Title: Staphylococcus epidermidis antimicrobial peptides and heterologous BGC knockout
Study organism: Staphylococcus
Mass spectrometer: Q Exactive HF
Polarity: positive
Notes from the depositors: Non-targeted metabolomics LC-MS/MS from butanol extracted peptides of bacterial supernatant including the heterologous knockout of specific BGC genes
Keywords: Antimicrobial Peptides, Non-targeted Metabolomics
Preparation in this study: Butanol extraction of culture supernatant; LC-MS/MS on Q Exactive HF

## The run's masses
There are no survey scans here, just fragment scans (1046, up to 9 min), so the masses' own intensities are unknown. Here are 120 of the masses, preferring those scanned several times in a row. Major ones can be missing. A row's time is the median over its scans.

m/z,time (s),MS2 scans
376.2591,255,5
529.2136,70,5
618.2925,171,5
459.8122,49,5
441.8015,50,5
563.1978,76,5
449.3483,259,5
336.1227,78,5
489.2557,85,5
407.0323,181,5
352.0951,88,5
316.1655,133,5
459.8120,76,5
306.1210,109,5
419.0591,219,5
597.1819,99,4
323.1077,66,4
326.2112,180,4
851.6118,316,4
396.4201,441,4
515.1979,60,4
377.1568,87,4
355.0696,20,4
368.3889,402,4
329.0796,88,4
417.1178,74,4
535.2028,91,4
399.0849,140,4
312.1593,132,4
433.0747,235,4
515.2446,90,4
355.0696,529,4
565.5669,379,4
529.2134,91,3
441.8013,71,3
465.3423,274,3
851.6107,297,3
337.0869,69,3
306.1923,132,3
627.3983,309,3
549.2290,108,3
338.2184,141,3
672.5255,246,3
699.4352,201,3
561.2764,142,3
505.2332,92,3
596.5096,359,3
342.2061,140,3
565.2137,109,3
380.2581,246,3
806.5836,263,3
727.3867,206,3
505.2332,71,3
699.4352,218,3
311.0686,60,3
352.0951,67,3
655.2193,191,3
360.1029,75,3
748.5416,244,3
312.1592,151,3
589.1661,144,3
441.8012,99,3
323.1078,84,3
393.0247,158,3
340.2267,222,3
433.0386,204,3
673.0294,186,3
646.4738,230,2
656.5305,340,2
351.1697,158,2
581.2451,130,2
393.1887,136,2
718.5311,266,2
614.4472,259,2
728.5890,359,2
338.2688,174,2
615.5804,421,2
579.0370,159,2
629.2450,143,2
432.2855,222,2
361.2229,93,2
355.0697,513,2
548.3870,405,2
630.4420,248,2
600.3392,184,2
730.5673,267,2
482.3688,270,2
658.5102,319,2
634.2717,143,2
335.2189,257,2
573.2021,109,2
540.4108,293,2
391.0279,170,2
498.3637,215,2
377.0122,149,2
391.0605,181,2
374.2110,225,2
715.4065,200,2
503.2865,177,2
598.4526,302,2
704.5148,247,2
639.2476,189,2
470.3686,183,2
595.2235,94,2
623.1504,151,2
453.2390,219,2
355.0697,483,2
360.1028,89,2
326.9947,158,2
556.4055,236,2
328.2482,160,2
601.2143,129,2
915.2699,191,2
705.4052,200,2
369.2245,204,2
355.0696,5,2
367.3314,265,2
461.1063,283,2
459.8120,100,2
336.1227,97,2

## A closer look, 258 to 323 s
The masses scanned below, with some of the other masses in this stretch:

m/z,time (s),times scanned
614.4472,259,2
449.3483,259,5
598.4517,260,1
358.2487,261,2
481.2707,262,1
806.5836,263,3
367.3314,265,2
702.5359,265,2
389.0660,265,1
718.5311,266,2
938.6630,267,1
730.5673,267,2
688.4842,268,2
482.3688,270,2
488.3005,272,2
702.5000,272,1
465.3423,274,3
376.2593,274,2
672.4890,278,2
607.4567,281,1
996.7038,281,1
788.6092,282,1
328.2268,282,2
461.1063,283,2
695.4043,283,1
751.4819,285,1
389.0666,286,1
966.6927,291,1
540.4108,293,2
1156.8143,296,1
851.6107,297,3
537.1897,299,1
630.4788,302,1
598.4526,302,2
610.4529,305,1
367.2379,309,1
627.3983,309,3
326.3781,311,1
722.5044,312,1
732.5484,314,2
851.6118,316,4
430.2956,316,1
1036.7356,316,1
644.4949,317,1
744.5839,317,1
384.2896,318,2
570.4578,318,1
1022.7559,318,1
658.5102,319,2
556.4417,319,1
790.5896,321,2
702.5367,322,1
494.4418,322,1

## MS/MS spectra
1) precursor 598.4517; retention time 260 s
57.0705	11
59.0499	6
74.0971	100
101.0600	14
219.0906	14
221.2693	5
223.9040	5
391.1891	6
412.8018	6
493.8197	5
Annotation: Low-mass fragments fit 101.0600 C5H9O2+, 74.0971 C4H12N+, 57.0705 C4H9+.

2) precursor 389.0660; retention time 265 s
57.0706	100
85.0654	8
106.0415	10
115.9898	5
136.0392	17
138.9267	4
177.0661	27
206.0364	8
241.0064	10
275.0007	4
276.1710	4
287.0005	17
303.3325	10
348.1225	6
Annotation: Low-mass fragments fit 136.0392 C7H6NO2+, 85.0654 C5H9O+.

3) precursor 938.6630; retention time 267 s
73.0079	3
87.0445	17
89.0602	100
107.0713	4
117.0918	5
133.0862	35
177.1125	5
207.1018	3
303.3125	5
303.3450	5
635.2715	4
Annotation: Tentatively CCCCCCCCCCCOCCOCCOCCOCCOCCOCCOCCOCCOCCOCCOCCOCCOCCOCCOCCOCCOCCO or a related isomer (C45H92O18, [M+NH4]+).
Assigned peaks:
177.1125 C8H17O4+
133.0862 C6H13O3+
117.0918 C6H13O2+
89.0602 C4H9O2+
87.0445 C4H7O2+

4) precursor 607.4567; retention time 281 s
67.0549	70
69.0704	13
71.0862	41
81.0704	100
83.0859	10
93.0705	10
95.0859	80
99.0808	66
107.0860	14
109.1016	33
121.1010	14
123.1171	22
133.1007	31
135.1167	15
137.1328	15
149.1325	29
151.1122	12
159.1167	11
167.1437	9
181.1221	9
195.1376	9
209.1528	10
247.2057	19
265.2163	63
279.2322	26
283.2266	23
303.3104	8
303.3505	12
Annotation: Ion formula C36H63O7+; adduct and structure open.
Assigned peaks:
283.2266 C17H31O3+
279.2322 C18H31O2+
265.2163 C17H29O2+
247.2057 C17H27O+
195.1376 C12H19O2+
181.1221 C11H17O2+
167.1437 C11H19O+
159.1167 C12H15+
151.1122 C10H15O+
149.1325 C11H17+
137.1328 C10H17+
135.1167 C10H15+
133.1007 C10H13+
123.1171 C9H15+
121.1010 C9H13+
109.1016 C8H13+
107.0860 C8H11+
99.0808 C6H11O+
95.0859 C7H11+
93.0705 C7H9+
83.0859 C6H11+
81.0704 C6H9+
71.0862 C5H11+
69.0704 C5H9+
67.0549 C5H7+

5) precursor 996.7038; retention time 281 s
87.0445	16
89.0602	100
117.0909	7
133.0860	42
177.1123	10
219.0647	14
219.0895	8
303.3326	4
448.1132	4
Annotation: Ion C48H102NO19+, likely [M+NH4]+ of C48H98O19; structure open.
Assigned peaks:
177.1123 C8H17O4+
133.0860 C6H13O3+
117.0909 C6H13O2+
89.0602 C4H9O2+
87.0445 C4H7O2+
Chance of each structure for C48H98O19 [M+NH4]+:
CCCCCCCCCCCCOCCOCCOCCOCCOCCOCCOCCOCCOCCOCCOCCOCCOCCOCCOCCOCCOCCOCCO, p=0.46
something else, p=0.54

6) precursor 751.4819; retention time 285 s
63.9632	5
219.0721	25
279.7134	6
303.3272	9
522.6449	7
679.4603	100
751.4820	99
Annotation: Ion C36H72NaO14+, likely [M+Na]+ of C36H72O14; structure open. Likely class: Organooxygen compounds. Another ion of the same compound would help confirm this.
Assigned peaks:
751.4820 C36H72NaO14+ precursor
679.4603 C33H68NaO12+ loss of C3H4O2

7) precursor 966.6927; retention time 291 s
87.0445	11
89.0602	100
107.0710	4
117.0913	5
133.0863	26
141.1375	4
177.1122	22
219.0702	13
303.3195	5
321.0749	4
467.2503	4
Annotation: Tentatively CCCCCCCCCCCCCOCCOCCOCCOCCOCCOCCOCCOCCOCCOCCOCCOCCOCCOCCOCCOCCOCCO or a related isomer (C47H96O18, [M+NH4]+).
Assigned peaks:
467.2503 C21H39O11+
177.1122 C8H17O4+
133.0863 C6H13O3+
117.0913 C6H13O2+
107.0710 C4H11O3+
89.0602 C4H9O2+
87.0445 C4H7O2+
Chance of each structure for C47H96O18 [M+NH4]+:
CCCCCCCCCCCCCOCCOCCOCCOCCOCCOCCOCCOCCOCCOCCOCCOCCOCCOCCOCCOCCOCCO, p=0.30
CC(C)CCCCCCCCCCOCCOCCOCCOCCOCCOCCOCCOCCOCCOCCOCCOCCOCCOCCOCCOCCOCCO, p=0.11
something else, p=0.59

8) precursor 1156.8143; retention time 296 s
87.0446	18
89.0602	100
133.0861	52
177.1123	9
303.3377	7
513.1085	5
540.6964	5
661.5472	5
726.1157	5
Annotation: Low-mass fragments fit 133.0861 C6H13O3+, 89.0602 C4H9O2+, 87.0446 C4H7O2+. Often a marker: 133.0861 (polyethylene glycol unit), 89.0602 (polyethylene glycol unit); isomers are possible.

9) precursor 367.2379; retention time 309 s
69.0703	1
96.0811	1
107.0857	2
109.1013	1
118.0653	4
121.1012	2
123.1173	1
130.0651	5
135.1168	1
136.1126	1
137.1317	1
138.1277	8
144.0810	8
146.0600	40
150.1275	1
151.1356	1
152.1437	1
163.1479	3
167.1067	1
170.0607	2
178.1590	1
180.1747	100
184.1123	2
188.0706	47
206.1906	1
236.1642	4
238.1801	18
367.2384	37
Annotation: Ion C23H31N2O2+, likely [M+H]+ of C23H30N2O2; structure open.
Assigned peaks:
367.2384 C23H31N2O2+ precursor
238.1801 C14H24NO2+
236.1642 C14H22NO2+
188.0706 C11H10NO2+
180.1747 C12H22N+
146.0600 C9H8NO+
144.0810 C10H10N+
138.1277 C9H16N+
130.0651 C9H8N+

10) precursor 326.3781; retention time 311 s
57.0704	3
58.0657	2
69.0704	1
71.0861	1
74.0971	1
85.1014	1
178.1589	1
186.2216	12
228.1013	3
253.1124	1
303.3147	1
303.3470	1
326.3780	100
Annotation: Likely Didecyl-dimethylammonium, CCCCCCCCCC[N+](C)(C)CCCCCCCCCC or a close isomer (C22H48N, [M]+).
Assigned peaks:
326.3780 C22H48N+ precursor
186.2216 C12H28N+
85.1014 C6H13+
74.0971 C4H12N+
71.0861 C5H11+
69.0704 C5H9+
58.0657 C3H8N+
57.0704 C4H9+
Chance of each structure for C22H48N [M]+:
Didecyl-dimethylammonium, CCCCCCCCCC[N+](C)(C)CCCCCCCCCC, p=0.46
something else, p=0.54

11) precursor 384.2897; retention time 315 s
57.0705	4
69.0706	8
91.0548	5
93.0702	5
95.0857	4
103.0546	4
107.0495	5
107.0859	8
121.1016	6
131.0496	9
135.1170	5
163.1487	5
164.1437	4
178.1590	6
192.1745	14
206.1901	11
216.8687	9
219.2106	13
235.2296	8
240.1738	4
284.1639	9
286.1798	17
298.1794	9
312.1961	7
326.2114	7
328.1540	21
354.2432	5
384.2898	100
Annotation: Ion formula C25H38NO2+; adduct and structure open.
Assigned peaks:
384.2898 C25H38NO2+ precursor
354.2432 C23H32NO2+ loss of C2H6
326.2114 C21H28NO2+ loss of C4H10
312.1961 C20H26NO2+ loss of C5H12
219.2106 C16H27+
206.1901 C14H24N+
192.1745 C13H22N+
178.1590 C12H20N+
164.1437 C11H18N+
163.1487 C12H19+
135.1170 C10H15+
131.0496 C9H7O+
121.1016 C9H13+
107.0859 C8H11+
107.0495 C7H7O+
103.0546 C8H7+
95.0857 C7H11+
93.0702 C7H9+
91.0548 C7H7+
69.0706 C5H9+
57.0705 C4H9+

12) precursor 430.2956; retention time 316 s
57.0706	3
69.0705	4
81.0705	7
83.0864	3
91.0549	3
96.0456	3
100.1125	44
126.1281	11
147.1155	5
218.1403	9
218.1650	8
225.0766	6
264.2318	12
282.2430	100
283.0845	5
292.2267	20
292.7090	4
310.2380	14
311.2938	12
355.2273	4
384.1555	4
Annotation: Candidate ion formulas, none certain: C26H40NO4+ 0.76. Top candidate: [M+H]+ of C26H39NO4. If C26H40NO4+: fragment formulas: 310.2380 C18H32NO3+, 282.2430 C17H32NO2+, 126.1281 C8H16N+, 100.1125 C6H14N+, 81.0705 C6H9+.

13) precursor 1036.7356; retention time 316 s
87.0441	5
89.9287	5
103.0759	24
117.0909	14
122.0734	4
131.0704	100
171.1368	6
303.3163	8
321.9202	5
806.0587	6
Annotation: Low-mass fragments fit 131.0704 C6H11O3+, 117.0909 C6H13O2+, 103.0759 C5H11O2+, 87.0441 C4H7O2+.

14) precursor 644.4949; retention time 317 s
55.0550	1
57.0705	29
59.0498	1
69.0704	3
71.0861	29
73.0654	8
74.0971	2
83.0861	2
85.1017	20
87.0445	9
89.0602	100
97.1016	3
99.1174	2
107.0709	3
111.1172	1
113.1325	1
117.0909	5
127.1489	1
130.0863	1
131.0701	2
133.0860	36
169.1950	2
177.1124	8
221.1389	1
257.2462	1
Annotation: Tentatively CCCCCCCCCCCCOCCOCCOCCOCCOCCOCCOCCOCCOCCOCCO or a related isomer (C32H66O11, [M+NH4]+).
Assigned peaks:
177.1124 C8H17O4+
133.0860 C6H13O3+
117.0909 C6H13O2+
89.0602 C4H9O2+
87.0445 C4H7O2+
85.1017 C6H13+
73.0654 C4H9O+
71.0861 C5H11+
57.0705 C4H9+

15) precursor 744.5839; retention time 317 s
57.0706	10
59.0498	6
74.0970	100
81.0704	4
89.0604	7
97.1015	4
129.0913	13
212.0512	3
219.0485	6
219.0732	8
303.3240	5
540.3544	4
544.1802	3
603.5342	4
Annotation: Tentative composition C38H82NO12+. This scan alone may not settle the call.
Assigned peaks:
129.0913 C7H13O2+
89.0604 C4H9O2+
59.0498 C3H7O+
57.0706 C4H9+

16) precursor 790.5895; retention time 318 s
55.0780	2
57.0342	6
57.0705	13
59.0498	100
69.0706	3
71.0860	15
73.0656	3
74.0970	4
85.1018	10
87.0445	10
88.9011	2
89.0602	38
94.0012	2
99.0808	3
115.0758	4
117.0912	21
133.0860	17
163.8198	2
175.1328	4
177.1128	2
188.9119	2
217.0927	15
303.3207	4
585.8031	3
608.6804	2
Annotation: Ion C39H84NO14+, likely [M+NH4]+ of C39H80O14; structure open.
Assigned peaks:
133.0860 C6H13O3+
117.0912 C6H13O2+
115.0758 C6H11O2+
89.0602 C4H9O2+
87.0445 C4H7O2+
85.1018 C6H13+
71.0860 C5H11+
59.0498 C3H7O+
57.0705 C4H9+
57.0342 C3H5O+
Chance of each structure for C39H80O14 [M+NH4]+:
CCCCCCCCCCOCC(C)OCC(C)OCC(C)OCCOCCOCCOCCOCCOCCOCCOCCOCCOCCO (in silico), p=0.15
CCCCCCCCCCCCCOCCOCCOCCOCCOCCOCCOCCOCCOCCOCCOCCOCCOCCO, p=0.03
something else, p=0.82

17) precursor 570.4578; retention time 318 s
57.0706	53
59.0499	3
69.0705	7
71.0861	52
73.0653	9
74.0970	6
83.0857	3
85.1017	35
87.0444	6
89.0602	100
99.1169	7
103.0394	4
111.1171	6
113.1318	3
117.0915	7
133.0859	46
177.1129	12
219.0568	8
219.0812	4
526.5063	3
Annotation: Tentatively CCCCCCCCCCCCCOCCOCCOCCOCCOCCOCCOCCOCCO or a related isomer (C29H60O9, [M+NH4]+). Likely class: Organooxygen compounds.
Assigned peaks:
177.1129 C8H17O4+
133.0859 C6H13O3+
117.0915 C6H13O2+
111.1171 C8H15+
99.1169 C7H15+
89.0602 C4H9O2+
87.0444 C4H7O2+
85.1017 C6H13+
73.0653 C4H9O+
71.0861 C5H11+
69.0705 C5H9+
57.0706 C4H9+

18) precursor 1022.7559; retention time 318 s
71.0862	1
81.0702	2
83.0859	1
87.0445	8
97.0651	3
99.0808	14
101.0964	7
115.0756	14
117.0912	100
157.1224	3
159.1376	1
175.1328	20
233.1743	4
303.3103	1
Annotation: Tentatively CC(O)COC(C)COC(C)COC(C)COC(C)COC(C)COC(C)COC(C)COC(C)COC(C)COC(C)COC(C)COC(C)COC(C)COC(C)COC(C)COC(C)CO (C51H104O18, [M+NH4]+).
Assigned peaks:
175.1328 C9H19O3+
117.0912 C6H13O2+
115.0756 C6H11O2+
101.0964 C6H13O+
99.0808 C6H11O+
87.0445 C4H7O2+
Chance of each structure for C51H104O18 [M+NH4]+:
CC(O)COC(C)COC(C)COC(C)COC(C)COC(C)COC(C)COC(C)COC(C)COC(C)COC(C)COC(C)COC(C)COC(C)COC(C)COC(C)COC(C)CO, p=0.61
something else, p=0.39

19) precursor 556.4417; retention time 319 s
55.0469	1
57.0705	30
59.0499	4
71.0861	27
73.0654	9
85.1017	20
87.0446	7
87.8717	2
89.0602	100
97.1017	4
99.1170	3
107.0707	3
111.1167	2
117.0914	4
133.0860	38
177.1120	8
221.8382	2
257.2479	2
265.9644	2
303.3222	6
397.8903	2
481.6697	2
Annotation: Likely Octaethylene glycol monododecyl ether, CCCCCCCCCCCCOCCOCCOCCOCCOCCOCCOCCOCCO or a close isomer (C28H58O9, [M+NH4]+).
Assigned peaks:
177.1120 C8H17O4+
133.0860 C6H13O3+
117.0914 C6H13O2+
89.0602 C4H9O2+
87.0446 C4H7O2+
85.1017 C6H13+
73.0654 C4H9O+
71.0861 C5H11+
59.0499 C3H7O+
57.0705 C4H9+

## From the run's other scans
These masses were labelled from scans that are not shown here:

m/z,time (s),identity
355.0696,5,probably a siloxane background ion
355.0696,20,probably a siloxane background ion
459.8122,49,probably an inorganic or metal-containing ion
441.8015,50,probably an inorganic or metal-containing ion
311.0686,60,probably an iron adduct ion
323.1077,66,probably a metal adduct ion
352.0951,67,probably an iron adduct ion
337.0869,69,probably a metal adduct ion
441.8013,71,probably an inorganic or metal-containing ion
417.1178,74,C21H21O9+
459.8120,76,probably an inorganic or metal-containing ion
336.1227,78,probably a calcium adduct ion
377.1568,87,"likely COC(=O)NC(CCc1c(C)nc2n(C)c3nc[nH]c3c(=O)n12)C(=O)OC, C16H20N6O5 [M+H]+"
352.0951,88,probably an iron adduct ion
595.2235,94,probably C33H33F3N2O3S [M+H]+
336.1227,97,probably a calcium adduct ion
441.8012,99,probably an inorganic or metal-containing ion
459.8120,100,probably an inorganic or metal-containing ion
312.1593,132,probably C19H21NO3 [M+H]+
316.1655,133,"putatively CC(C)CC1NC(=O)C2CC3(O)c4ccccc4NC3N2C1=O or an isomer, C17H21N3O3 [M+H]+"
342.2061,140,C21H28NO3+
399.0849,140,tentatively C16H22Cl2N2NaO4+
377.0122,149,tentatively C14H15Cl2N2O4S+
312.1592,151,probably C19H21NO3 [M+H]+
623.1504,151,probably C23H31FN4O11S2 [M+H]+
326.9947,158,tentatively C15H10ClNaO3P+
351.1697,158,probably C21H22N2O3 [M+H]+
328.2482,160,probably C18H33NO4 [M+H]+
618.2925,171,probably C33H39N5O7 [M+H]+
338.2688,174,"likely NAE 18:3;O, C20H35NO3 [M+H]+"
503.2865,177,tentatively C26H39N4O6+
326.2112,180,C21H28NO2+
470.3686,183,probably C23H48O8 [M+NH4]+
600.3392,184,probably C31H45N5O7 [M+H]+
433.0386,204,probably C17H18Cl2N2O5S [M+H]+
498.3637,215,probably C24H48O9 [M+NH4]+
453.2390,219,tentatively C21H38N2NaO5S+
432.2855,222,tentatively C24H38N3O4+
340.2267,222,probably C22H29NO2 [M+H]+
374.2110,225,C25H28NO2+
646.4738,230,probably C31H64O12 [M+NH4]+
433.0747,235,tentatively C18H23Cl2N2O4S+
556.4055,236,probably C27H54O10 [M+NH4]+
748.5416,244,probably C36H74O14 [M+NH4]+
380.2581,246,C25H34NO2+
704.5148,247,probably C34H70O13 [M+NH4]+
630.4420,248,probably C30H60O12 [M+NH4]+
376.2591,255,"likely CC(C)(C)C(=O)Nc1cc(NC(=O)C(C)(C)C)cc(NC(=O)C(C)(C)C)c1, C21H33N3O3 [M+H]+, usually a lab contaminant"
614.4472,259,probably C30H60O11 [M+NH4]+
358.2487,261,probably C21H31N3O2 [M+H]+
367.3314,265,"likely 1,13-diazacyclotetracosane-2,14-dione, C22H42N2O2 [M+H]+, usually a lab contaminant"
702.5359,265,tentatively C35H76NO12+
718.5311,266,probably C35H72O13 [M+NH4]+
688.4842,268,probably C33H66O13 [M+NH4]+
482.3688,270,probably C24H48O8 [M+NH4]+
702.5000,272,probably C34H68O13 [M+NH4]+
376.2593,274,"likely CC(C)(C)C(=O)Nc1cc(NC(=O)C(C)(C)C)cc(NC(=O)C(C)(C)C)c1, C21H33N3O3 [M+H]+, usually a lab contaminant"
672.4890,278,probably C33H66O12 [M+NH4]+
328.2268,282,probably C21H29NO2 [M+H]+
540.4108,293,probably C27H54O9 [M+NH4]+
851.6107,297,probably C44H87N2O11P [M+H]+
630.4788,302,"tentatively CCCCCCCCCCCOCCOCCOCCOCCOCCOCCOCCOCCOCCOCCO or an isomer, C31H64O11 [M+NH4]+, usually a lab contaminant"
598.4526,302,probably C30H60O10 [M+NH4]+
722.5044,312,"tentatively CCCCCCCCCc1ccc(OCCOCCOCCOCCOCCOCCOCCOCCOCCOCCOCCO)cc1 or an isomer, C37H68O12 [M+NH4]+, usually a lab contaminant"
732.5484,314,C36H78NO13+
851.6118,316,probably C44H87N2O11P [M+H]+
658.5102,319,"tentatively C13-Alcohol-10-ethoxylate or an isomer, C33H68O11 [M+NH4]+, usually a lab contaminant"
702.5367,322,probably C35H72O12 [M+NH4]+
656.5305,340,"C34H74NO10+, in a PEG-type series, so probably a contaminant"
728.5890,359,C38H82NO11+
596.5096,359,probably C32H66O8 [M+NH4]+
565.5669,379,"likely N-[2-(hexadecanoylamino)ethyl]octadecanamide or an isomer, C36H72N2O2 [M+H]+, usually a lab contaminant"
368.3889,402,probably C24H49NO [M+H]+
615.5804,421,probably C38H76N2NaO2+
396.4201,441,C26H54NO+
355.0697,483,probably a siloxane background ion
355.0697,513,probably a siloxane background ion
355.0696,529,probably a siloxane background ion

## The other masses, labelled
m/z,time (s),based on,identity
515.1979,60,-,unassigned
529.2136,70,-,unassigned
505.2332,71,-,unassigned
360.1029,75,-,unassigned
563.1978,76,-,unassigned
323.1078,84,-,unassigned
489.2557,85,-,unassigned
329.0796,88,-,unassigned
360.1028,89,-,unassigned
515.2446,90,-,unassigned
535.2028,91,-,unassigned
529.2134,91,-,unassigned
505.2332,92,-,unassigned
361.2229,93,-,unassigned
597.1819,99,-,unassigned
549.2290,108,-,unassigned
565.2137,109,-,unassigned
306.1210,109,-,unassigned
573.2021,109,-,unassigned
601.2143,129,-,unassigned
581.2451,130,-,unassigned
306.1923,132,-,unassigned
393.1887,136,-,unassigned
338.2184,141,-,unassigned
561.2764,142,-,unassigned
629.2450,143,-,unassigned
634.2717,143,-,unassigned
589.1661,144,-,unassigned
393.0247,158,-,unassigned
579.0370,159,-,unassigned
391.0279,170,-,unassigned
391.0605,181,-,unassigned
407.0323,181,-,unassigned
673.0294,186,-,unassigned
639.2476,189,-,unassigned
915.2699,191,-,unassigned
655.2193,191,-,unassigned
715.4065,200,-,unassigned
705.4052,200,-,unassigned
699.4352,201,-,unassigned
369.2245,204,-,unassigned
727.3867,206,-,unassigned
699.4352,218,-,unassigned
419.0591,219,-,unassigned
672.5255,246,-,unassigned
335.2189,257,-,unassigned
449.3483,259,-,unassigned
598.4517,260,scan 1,unassigned
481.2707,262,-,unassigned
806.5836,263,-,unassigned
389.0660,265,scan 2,unassigned
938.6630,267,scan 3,"tentatively CCCCCCCCCCCOCCOCCOCCOCCOCCOCCOCCOCCOCCOCCOCCOCCOCCOCCOCCOCCOCCO or an isomer, C45H92O18 [M+NH4]+, usually a lab contaminant"
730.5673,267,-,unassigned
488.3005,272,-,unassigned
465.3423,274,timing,probably [M+H]+ of the molecule that gives 482.3688 (C24H48O8)
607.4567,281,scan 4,C36H63O7+
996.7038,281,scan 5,probably C48H98O19 [M+NH4]+
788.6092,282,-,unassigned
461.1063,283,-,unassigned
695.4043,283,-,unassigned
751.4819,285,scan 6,probably C36H72O14 [M+Na]+
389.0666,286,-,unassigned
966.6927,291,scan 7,"tentatively CCCCCCCCCCCCCOCCOCCOCCOCCOCCOCCOCCOCCOCCOCCOCCOCCOCCOCCOCCOCCOCCO or an isomer, C47H96O18 [M+NH4]+, usually a lab contaminant"
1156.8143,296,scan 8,unassigned
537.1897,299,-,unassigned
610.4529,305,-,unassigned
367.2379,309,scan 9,probably C23H30N2O2 [M+H]+
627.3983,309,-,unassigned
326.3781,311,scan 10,"likely Didecyl-dimethylammonium or an isomer, C22H48N [M]+, usually a lab contaminant"
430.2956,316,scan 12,unassigned
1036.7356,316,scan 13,unassigned
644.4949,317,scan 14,"tentatively CCCCCCCCCCCCOCCOCCOCCOCCOCCOCCOCCOCCOCCOCCO or an isomer, C32H66O11 [M+NH4]+, usually a lab contaminant"
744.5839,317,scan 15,tentatively C38H82NO12+
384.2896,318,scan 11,C25H38NO2+
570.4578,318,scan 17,"tentatively CCCCCCCCCCCCCOCCOCCOCCOCCOCCOCCOCCOCCO or an isomer, C29H60O9 [M+NH4]+, usually a lab contaminant"
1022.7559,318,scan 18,"tentatively CC(O)COC(C)COC(C)COC(C)COC(C)COC(C)COC(C)COC(C)COC(C)COC(C)COC(C)COC(C)COC(C)COC(C)COC(C)COC(C)COC(C)CO, C51H104O18 [M+NH4]+, usually a lab contaminant"
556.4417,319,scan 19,"likely Octaethylene glycol monododecyl ether or an isomer, C28H58O9 [M+NH4]+, usually a lab contaminant"
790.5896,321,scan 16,probably C39H80O14 [M+NH4]+
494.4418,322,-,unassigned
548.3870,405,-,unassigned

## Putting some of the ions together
- At 270 s, 2 masses probably come from one molecule, C24H48O8: 482.3688 [M+NH4]+ and 465.3423 [M+H]+.